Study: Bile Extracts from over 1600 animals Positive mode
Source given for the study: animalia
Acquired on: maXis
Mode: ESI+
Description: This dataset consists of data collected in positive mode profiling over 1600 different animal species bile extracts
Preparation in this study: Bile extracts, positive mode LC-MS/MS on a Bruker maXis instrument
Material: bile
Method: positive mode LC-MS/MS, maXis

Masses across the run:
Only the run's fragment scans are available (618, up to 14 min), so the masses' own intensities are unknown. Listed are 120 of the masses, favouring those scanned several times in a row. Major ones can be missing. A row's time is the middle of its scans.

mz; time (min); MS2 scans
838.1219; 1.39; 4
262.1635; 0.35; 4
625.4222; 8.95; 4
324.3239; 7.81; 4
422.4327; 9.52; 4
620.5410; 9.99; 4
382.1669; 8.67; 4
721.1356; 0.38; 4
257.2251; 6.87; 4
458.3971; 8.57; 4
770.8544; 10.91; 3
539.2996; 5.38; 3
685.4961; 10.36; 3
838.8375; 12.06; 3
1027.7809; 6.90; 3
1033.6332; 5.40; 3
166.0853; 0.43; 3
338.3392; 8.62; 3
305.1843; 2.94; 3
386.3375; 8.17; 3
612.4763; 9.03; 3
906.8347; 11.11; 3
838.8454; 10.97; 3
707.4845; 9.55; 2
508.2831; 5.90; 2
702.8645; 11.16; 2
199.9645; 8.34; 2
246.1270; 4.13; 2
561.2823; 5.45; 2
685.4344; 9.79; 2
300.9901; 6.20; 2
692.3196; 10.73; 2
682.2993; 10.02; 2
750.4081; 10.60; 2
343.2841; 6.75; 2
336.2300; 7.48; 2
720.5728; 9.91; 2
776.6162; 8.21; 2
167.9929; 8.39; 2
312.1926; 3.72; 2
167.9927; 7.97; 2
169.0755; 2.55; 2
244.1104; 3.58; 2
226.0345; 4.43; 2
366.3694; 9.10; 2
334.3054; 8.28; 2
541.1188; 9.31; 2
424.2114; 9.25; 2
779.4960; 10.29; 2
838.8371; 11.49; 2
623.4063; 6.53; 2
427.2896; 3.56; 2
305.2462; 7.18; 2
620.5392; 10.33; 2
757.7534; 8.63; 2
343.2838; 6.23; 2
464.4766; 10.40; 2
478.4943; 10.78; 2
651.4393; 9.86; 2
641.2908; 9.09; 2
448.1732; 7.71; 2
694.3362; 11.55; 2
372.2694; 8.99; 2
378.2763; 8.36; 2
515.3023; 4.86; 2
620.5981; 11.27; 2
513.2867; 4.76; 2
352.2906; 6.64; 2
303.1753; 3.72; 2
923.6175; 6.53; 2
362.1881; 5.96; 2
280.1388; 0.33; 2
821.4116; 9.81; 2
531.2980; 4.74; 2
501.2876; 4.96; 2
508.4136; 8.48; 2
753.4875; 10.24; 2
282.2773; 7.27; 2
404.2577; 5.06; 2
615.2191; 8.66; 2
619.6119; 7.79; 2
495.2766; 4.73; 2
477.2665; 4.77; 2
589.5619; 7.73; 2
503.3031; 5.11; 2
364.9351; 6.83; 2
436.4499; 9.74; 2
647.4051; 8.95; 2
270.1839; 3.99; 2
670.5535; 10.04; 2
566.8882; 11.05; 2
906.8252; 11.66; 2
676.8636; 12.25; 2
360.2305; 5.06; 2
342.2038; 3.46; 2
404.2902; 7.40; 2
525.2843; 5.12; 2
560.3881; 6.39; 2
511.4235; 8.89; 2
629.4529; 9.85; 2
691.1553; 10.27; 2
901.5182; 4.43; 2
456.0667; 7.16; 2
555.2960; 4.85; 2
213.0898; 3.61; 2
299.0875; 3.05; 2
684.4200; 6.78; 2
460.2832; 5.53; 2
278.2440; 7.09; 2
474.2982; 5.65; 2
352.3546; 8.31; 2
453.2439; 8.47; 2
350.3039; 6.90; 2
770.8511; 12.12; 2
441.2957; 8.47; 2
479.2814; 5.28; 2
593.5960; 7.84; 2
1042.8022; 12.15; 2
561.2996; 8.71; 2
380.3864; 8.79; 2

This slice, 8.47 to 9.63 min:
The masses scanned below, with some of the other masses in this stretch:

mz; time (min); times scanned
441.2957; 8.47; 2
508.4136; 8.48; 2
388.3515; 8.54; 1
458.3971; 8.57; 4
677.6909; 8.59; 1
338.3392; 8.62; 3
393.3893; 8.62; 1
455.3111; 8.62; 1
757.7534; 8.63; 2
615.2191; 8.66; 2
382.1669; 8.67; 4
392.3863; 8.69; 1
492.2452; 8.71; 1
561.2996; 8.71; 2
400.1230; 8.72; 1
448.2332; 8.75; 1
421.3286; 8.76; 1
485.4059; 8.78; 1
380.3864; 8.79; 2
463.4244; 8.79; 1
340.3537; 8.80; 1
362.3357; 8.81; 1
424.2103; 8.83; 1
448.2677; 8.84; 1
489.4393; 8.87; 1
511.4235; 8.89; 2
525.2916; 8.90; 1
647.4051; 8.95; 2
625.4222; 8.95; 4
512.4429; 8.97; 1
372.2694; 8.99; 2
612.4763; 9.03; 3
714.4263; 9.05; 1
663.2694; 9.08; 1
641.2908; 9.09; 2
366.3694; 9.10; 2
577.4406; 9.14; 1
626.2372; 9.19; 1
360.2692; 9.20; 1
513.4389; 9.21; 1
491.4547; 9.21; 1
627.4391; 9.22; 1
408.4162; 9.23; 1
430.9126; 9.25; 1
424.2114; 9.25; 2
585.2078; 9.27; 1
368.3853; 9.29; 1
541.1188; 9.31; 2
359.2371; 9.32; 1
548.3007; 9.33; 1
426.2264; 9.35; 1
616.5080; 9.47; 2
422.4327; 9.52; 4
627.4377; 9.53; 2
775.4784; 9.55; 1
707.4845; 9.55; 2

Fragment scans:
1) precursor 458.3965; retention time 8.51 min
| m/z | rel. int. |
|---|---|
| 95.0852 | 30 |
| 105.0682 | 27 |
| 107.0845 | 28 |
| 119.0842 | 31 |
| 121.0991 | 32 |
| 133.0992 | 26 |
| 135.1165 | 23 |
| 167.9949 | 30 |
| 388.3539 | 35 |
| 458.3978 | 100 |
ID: Best ion formula, uncertain: C30H52NO2+.

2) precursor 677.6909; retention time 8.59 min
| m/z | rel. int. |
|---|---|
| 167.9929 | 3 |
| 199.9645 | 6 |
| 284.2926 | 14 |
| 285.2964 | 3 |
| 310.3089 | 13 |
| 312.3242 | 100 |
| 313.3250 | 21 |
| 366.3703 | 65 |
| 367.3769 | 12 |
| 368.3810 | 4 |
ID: Ranked ion formulas (unconfirmed): C44H89N2O2+ 0.42. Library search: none.

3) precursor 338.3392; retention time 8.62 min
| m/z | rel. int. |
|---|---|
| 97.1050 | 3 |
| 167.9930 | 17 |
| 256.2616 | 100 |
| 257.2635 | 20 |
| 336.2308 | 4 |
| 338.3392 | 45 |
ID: Best ion formula, uncertain: C22H44NO+. This scan alone may not settle the call. (p = 0.69).
Peak assignments:
338.3392: C22H44NO+ precursor
256.2616: C16H34NO+ loss of C6H10

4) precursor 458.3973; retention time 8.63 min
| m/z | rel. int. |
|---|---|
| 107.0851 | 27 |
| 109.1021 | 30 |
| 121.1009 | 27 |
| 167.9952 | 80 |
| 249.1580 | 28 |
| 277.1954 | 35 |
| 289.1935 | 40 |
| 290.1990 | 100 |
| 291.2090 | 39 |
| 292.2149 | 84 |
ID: Composition C30H52NO2+; not identified further. This scan alone may not settle the call. Some main peaks are unassigned, so the spectrum may be mixed.

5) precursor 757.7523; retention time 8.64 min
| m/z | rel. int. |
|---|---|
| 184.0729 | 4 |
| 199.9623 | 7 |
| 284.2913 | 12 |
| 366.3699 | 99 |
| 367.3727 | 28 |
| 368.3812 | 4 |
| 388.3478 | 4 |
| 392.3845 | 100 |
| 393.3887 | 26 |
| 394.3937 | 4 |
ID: Likely formula C24H49NO ([2M+Na]+, ion C48H98N2NaO2+). This ion alone may not settle the call. (p = 0.72).
Peak assignments:
366.3699: C24H48NO+

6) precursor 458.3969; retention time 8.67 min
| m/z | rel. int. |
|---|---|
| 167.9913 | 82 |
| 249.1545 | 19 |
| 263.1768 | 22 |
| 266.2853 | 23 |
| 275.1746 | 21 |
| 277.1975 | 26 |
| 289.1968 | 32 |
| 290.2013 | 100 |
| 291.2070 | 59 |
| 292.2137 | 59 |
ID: Formula: undetermined. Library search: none.

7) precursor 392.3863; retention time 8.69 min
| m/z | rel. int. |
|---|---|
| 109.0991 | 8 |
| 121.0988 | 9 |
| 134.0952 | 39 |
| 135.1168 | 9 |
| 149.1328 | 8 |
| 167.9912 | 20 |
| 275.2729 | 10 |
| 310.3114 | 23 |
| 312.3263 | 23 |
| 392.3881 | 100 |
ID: Ranked ion formulas (unconfirmed): C26H50NO+ 0.60. The first would be C26H49NO as [M+H]+. If C26H50NO+: assigned ions: 312.3263 C20H42NO+, 310.3114 C20H40NO+, 275.2729 C20H35+, 149.1328 C11H17+, 135.1168 C10H15+, 134.0952 C9H12N+. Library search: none.

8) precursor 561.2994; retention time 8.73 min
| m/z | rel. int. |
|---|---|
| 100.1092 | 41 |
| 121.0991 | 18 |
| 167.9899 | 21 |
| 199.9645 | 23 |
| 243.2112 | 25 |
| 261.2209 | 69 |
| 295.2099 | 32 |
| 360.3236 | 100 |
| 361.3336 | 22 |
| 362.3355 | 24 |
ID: Formula: undetermined. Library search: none.

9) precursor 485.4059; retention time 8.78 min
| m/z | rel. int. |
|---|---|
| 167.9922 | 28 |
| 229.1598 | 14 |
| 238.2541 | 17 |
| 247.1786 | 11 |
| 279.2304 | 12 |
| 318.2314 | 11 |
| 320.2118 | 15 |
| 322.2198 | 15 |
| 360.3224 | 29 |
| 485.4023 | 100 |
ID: Best ion formula, uncertain: C29H54N2NaO2+. This ion alone may not settle the call.

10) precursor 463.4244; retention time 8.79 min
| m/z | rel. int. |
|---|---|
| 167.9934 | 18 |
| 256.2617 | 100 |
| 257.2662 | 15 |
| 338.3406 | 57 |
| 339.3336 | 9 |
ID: Best ion formula, uncertain: C29H55N2O2+. (p = 0.85).
Peak assignments:
339.3336: C21H43N2O+
338.3406: C22H44NO+
256.2617: C16H34NO+
Structure candidates for C29H54N2O2 [M+H]+, most likely first:
N-cyclohexyl-N-(cyclohexylcarbamoyl)hexadecanamide, CCCCCCCCCCCCCCCC(=O)N(C(=O)NC1CCCCC1)C1CCCCC1: 31%
something else: 69%

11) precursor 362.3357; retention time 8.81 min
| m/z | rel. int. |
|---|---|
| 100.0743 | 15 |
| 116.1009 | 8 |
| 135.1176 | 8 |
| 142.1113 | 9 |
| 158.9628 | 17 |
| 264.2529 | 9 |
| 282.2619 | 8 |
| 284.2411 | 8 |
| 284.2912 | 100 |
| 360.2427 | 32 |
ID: Losses from the precursor: C6H6 to 284.2912. Small ions: 135.1176 C10H15+. Formula: undetermined. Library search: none.

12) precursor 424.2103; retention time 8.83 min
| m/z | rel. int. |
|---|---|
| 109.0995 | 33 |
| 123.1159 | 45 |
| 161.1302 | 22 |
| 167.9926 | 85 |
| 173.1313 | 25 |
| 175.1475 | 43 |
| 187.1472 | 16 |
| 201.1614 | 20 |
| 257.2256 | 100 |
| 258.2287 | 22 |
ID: Formula: undetermined. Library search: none.

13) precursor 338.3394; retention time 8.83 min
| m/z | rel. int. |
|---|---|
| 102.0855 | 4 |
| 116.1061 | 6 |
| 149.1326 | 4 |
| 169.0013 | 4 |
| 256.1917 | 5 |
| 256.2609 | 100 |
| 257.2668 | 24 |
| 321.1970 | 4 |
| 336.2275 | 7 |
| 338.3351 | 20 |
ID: Likely formula C22H43NO ([M+H]+, ion C22H44NO+). This scan alone may not settle the call. (p = 0.70).
Peak assignments:
256.2609: C16H34NO+ loss of C6H10
116.1061: C6H14NO+

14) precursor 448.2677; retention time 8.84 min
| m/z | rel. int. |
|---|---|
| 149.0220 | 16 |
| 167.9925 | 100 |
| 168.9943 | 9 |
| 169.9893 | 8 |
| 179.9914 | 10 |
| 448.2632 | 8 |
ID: Best ion formula, uncertain: C26H42NOS2+. (p = 0.61).
Peak assignments:
167.9925: C7H6NS2+

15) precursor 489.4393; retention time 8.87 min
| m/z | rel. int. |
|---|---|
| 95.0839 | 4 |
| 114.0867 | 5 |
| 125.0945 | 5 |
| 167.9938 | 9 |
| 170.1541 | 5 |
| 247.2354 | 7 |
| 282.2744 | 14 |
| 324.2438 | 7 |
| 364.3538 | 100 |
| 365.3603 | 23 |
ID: Best ion formula, uncertain: C31H57N2O2+. (p = 0.57).
Peak assignments:
364.3538: C24H46NO+
247.2354: C13H31N2O2+
170.1541: C10H20NO+
125.0945: C8H13O+
95.0839: C7H11+

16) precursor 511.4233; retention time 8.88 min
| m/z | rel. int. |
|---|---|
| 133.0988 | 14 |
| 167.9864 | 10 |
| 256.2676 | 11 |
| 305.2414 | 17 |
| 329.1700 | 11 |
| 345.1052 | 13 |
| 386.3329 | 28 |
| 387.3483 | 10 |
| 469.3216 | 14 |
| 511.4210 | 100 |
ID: Formula: undetermined. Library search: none.

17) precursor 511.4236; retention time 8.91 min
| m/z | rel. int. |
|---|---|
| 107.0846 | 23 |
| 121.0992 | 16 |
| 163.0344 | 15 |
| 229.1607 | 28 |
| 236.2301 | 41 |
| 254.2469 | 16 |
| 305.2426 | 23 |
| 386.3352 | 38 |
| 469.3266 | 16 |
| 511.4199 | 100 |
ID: Formula: undetermined. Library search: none.

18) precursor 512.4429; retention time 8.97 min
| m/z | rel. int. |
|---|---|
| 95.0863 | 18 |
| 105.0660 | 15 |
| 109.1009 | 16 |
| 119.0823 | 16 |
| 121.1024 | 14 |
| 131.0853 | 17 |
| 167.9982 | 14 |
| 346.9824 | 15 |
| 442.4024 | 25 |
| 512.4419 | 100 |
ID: Small ions: 131.0853 C10H11+, 121.1024 C9H13+, 95.0863 C7H11+. Formula: undetermined. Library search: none.

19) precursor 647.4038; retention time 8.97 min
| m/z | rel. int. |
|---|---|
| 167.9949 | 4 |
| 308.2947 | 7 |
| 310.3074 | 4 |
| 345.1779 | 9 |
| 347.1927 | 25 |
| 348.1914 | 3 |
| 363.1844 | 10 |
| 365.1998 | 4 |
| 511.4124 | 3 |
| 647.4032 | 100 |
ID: Formula: undetermined. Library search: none.

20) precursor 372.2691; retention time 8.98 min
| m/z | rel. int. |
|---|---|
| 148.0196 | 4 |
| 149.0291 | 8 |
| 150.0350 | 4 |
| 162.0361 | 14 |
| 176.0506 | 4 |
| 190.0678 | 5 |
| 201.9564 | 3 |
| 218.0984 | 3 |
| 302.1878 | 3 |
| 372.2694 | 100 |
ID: [M+H]+ of C24H37NS; probably 2-[(Z)-heptadec-8-enyl]-1,3-benzothiazole, CCCCCCCCC=CCCCCCCCc1nc2ccccc2s1 or a near isomer. (p = 0.72). Class: Benzothiazoles.
Peak assignments:
372.2694: C24H38NS+ precursor
218.0984: C13H16NS+
190.0678: C11H12NS+
162.0361: C9H8NS+

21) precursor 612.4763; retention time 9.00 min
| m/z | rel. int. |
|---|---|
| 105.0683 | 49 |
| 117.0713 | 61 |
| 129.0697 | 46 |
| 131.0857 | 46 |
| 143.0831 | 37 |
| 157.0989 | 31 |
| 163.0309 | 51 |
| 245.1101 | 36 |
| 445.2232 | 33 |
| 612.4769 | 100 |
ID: Small ions: 131.0857 C10H11+, 129.0697 C10H9+. Formula: undetermined. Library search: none.

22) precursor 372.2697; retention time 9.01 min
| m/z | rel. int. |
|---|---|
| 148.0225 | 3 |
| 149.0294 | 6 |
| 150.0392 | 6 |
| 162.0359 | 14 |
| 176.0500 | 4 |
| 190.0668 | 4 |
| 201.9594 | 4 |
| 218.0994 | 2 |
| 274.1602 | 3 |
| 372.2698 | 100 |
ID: [M+H]+ of C24H37NS; probably 2-[(Z)-heptadec-8-enyl]-1,3-benzothiazole, CCCCCCCCC=CCCCCCCCc1nc2ccccc2s1 or a near isomer. (p = 0.72).
Peak assignments:
372.2698: C24H38NS+ precursor
274.1602: C17H24NS+ loss of C7H14
218.0994: C13H16NS+
190.0668: C11H12NS+
162.0359: C9H8NS+
148.0225: C8H6NS+

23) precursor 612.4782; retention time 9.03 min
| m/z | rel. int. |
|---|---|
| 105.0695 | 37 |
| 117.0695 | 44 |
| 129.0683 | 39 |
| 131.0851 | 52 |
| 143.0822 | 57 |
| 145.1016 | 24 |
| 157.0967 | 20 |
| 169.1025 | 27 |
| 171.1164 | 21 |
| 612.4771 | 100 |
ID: Small ions: 145.1016 C11H13+. Formula: undetermined. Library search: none.

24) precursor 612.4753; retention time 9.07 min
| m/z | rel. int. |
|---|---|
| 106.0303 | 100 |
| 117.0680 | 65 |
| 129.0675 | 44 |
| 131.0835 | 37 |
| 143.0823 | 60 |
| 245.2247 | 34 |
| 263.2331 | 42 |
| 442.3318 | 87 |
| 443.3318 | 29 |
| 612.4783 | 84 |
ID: Formula: undetermined. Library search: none.

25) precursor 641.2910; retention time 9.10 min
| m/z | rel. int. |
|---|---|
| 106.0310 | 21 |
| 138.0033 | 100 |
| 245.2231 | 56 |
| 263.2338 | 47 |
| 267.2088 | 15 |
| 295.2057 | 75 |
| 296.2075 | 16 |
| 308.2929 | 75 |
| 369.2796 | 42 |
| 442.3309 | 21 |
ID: Formula: undetermined. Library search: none.

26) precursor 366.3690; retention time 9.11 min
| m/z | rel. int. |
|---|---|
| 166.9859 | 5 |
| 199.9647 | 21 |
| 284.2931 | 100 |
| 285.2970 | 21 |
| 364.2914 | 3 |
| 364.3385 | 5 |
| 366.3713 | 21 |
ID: Ranked ion formulas (unconfirmed): C24H48NO+ 0.10. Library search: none.

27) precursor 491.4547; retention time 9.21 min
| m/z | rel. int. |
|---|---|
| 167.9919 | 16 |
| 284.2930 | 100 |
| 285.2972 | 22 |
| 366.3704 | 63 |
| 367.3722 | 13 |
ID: Ranked ion formulas (unconfirmed): C31H59N2O2+ 0.96. The first would be C31H58N2O2 as [M+H]+. If C31H59N2O2+: assigned ions: 366.3704 C24H48NO+, 284.2930 C18H38NO+. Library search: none.

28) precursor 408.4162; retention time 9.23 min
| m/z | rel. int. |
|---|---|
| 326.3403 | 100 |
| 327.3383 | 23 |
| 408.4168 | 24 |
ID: Ranked ion formulas (unconfirmed): C27H54NO+ 0.24. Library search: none.

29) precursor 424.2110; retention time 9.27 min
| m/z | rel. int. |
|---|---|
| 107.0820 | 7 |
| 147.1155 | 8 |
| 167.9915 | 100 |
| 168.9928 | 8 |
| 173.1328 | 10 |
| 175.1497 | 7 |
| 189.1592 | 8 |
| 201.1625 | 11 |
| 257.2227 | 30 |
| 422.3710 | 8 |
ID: Small ions: 173.1328 C13H17+. Formula: undetermined. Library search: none.

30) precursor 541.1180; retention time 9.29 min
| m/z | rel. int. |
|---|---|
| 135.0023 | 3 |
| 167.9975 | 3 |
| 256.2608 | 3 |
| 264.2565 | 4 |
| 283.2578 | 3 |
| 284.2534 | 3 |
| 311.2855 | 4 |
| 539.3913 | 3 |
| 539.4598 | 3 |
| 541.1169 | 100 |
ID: Likely siloxane background ion. This scan alone may not settle the call. (p = 0.93)

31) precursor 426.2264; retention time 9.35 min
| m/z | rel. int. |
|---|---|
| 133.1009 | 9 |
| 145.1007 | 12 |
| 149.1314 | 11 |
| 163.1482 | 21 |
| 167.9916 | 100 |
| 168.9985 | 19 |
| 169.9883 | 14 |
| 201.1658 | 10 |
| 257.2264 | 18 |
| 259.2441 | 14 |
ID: Small ions: 163.1482 C12H19+, 133.1009 C10H13+. Formula: undetermined. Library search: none.

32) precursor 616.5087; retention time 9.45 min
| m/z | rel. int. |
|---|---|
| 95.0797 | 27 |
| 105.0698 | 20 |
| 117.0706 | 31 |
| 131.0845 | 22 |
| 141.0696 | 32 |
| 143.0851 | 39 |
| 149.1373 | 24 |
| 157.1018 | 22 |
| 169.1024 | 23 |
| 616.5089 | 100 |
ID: Small ions: 157.1018 C12H13+, 141.0696 C11H9+, 117.0706 C9H9+, 105.0698 C8H9+. Formula: undetermined. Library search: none.

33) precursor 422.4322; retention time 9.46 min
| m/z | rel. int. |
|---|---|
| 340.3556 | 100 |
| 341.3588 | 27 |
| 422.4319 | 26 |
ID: [M+H]+ of C28H55NO; probably N-cyclohexyldocosanamide, CCCCCCCCCCCCCCCCCCCCCC(=O)NC1CCCCC1 or a near isomer. (p = 0.74). Class: Fatty Acyls.
Peak assignments:
422.4319: C28H56NO+ precursor
340.3556: C22H46NO+ loss of C6H10

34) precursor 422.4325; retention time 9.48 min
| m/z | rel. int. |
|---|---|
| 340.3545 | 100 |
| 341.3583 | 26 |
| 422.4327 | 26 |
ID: [M+H]+ of C28H55NO; probably N-cyclohexyldocosanamide, CCCCCCCCCCCCCCCCCCCCCC(=O)NC1CCCCC1 or a near isomer. (p = 0.74).
Peak assignments:
422.4327: C28H56NO+ precursor
340.3545: C22H46NO+ loss of C6H10

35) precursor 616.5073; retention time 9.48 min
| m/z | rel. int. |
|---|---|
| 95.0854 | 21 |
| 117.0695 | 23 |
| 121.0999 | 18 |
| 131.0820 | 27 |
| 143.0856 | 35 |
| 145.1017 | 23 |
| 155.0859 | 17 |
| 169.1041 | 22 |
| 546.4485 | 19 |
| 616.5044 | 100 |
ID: Small ions: 155.0859 C12H11+, 145.1017 C11H13+, 143.0856 C11H11+, 95.0854 C7H11+. Formula: undetermined. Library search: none.

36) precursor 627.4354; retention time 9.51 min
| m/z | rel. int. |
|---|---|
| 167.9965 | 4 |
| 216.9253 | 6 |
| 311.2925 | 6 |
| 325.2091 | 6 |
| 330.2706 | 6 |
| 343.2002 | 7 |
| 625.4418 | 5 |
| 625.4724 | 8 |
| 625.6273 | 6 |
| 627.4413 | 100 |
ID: Best ion formula, uncertain: C35H65KNaO5+. This ion alone may not settle the call.

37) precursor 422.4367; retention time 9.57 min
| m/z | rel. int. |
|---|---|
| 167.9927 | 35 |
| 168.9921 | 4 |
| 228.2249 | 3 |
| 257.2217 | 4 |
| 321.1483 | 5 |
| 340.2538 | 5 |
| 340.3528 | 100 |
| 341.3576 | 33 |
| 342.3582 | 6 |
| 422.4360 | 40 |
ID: Composition C28H56NO+; not identified further. This scan alone may not settle the call. Some main peaks are unassigned, so the spectrum may be mixed.

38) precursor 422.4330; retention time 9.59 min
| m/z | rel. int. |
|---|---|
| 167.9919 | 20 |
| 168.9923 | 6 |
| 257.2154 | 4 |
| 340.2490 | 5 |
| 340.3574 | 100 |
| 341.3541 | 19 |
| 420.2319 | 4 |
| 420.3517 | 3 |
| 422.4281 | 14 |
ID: Tentatively N-cyclohexyldocosanamide, CCCCCCCCCCCCCCCCCCCCCC(=O)NC1CCCCC1 or a related isomer (C28H55NO, [M+H]+). This scan alone may not settle the call. (p = 0.69).
Peak assignments:
340.3574: C22H46NO+ loss of C6H10

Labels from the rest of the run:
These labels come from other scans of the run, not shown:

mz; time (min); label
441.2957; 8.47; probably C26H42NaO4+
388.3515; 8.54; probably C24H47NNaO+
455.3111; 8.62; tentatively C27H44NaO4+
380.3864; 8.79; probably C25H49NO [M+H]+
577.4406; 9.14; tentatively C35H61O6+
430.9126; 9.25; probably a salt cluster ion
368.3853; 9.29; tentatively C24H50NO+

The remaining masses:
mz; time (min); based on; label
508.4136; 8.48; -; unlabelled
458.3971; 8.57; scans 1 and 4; tentatively C30H52NO2+
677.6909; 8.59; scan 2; unlabelled
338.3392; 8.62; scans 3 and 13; probably C22H43NO [M+H]+
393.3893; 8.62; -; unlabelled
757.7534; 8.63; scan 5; probably C24H49NO [2M+Na]+
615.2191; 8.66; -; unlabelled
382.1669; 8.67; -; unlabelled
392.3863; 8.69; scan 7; unlabelled
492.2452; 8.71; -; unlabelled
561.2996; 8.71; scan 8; unlabelled
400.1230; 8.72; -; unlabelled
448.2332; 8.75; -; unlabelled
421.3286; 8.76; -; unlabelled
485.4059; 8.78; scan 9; tentatively C29H54N2NaO2+
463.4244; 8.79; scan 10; tentatively C29H55N2O2+
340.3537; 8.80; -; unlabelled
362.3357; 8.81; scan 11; unlabelled
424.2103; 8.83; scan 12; unlabelled
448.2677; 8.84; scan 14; tentatively C26H42NOS2+
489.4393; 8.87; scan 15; tentatively C31H57N2O2+
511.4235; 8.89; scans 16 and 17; unlabelled
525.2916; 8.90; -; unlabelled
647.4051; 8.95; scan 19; unlabelled
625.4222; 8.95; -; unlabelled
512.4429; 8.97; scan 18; unlabelled
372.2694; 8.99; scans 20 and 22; likely 2-[(Z)-heptadec-8-enyl]-1,3-benzothiazole or an isomer, C24H37NS [M+H]+, usually a lab contaminant
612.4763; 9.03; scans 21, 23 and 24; unlabelled
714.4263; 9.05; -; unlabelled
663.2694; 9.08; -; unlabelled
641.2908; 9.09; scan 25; unlabelled
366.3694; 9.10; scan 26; unlabelled
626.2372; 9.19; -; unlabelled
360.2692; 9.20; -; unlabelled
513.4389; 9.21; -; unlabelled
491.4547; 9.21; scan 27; unlabelled
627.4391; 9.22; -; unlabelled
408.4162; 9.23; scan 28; unlabelled
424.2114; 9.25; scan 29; unlabelled
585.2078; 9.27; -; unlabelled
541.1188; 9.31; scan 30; probably a siloxane background ion
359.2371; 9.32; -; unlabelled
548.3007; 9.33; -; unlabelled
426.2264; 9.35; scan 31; unlabelled
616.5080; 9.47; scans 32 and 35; unlabelled
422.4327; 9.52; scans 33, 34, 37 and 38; likely N-cyclohexyldocosanamide or an isomer, C28H55NO [M+H]+, usually a lab contaminant
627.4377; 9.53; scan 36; tentatively C35H65KNaO5+
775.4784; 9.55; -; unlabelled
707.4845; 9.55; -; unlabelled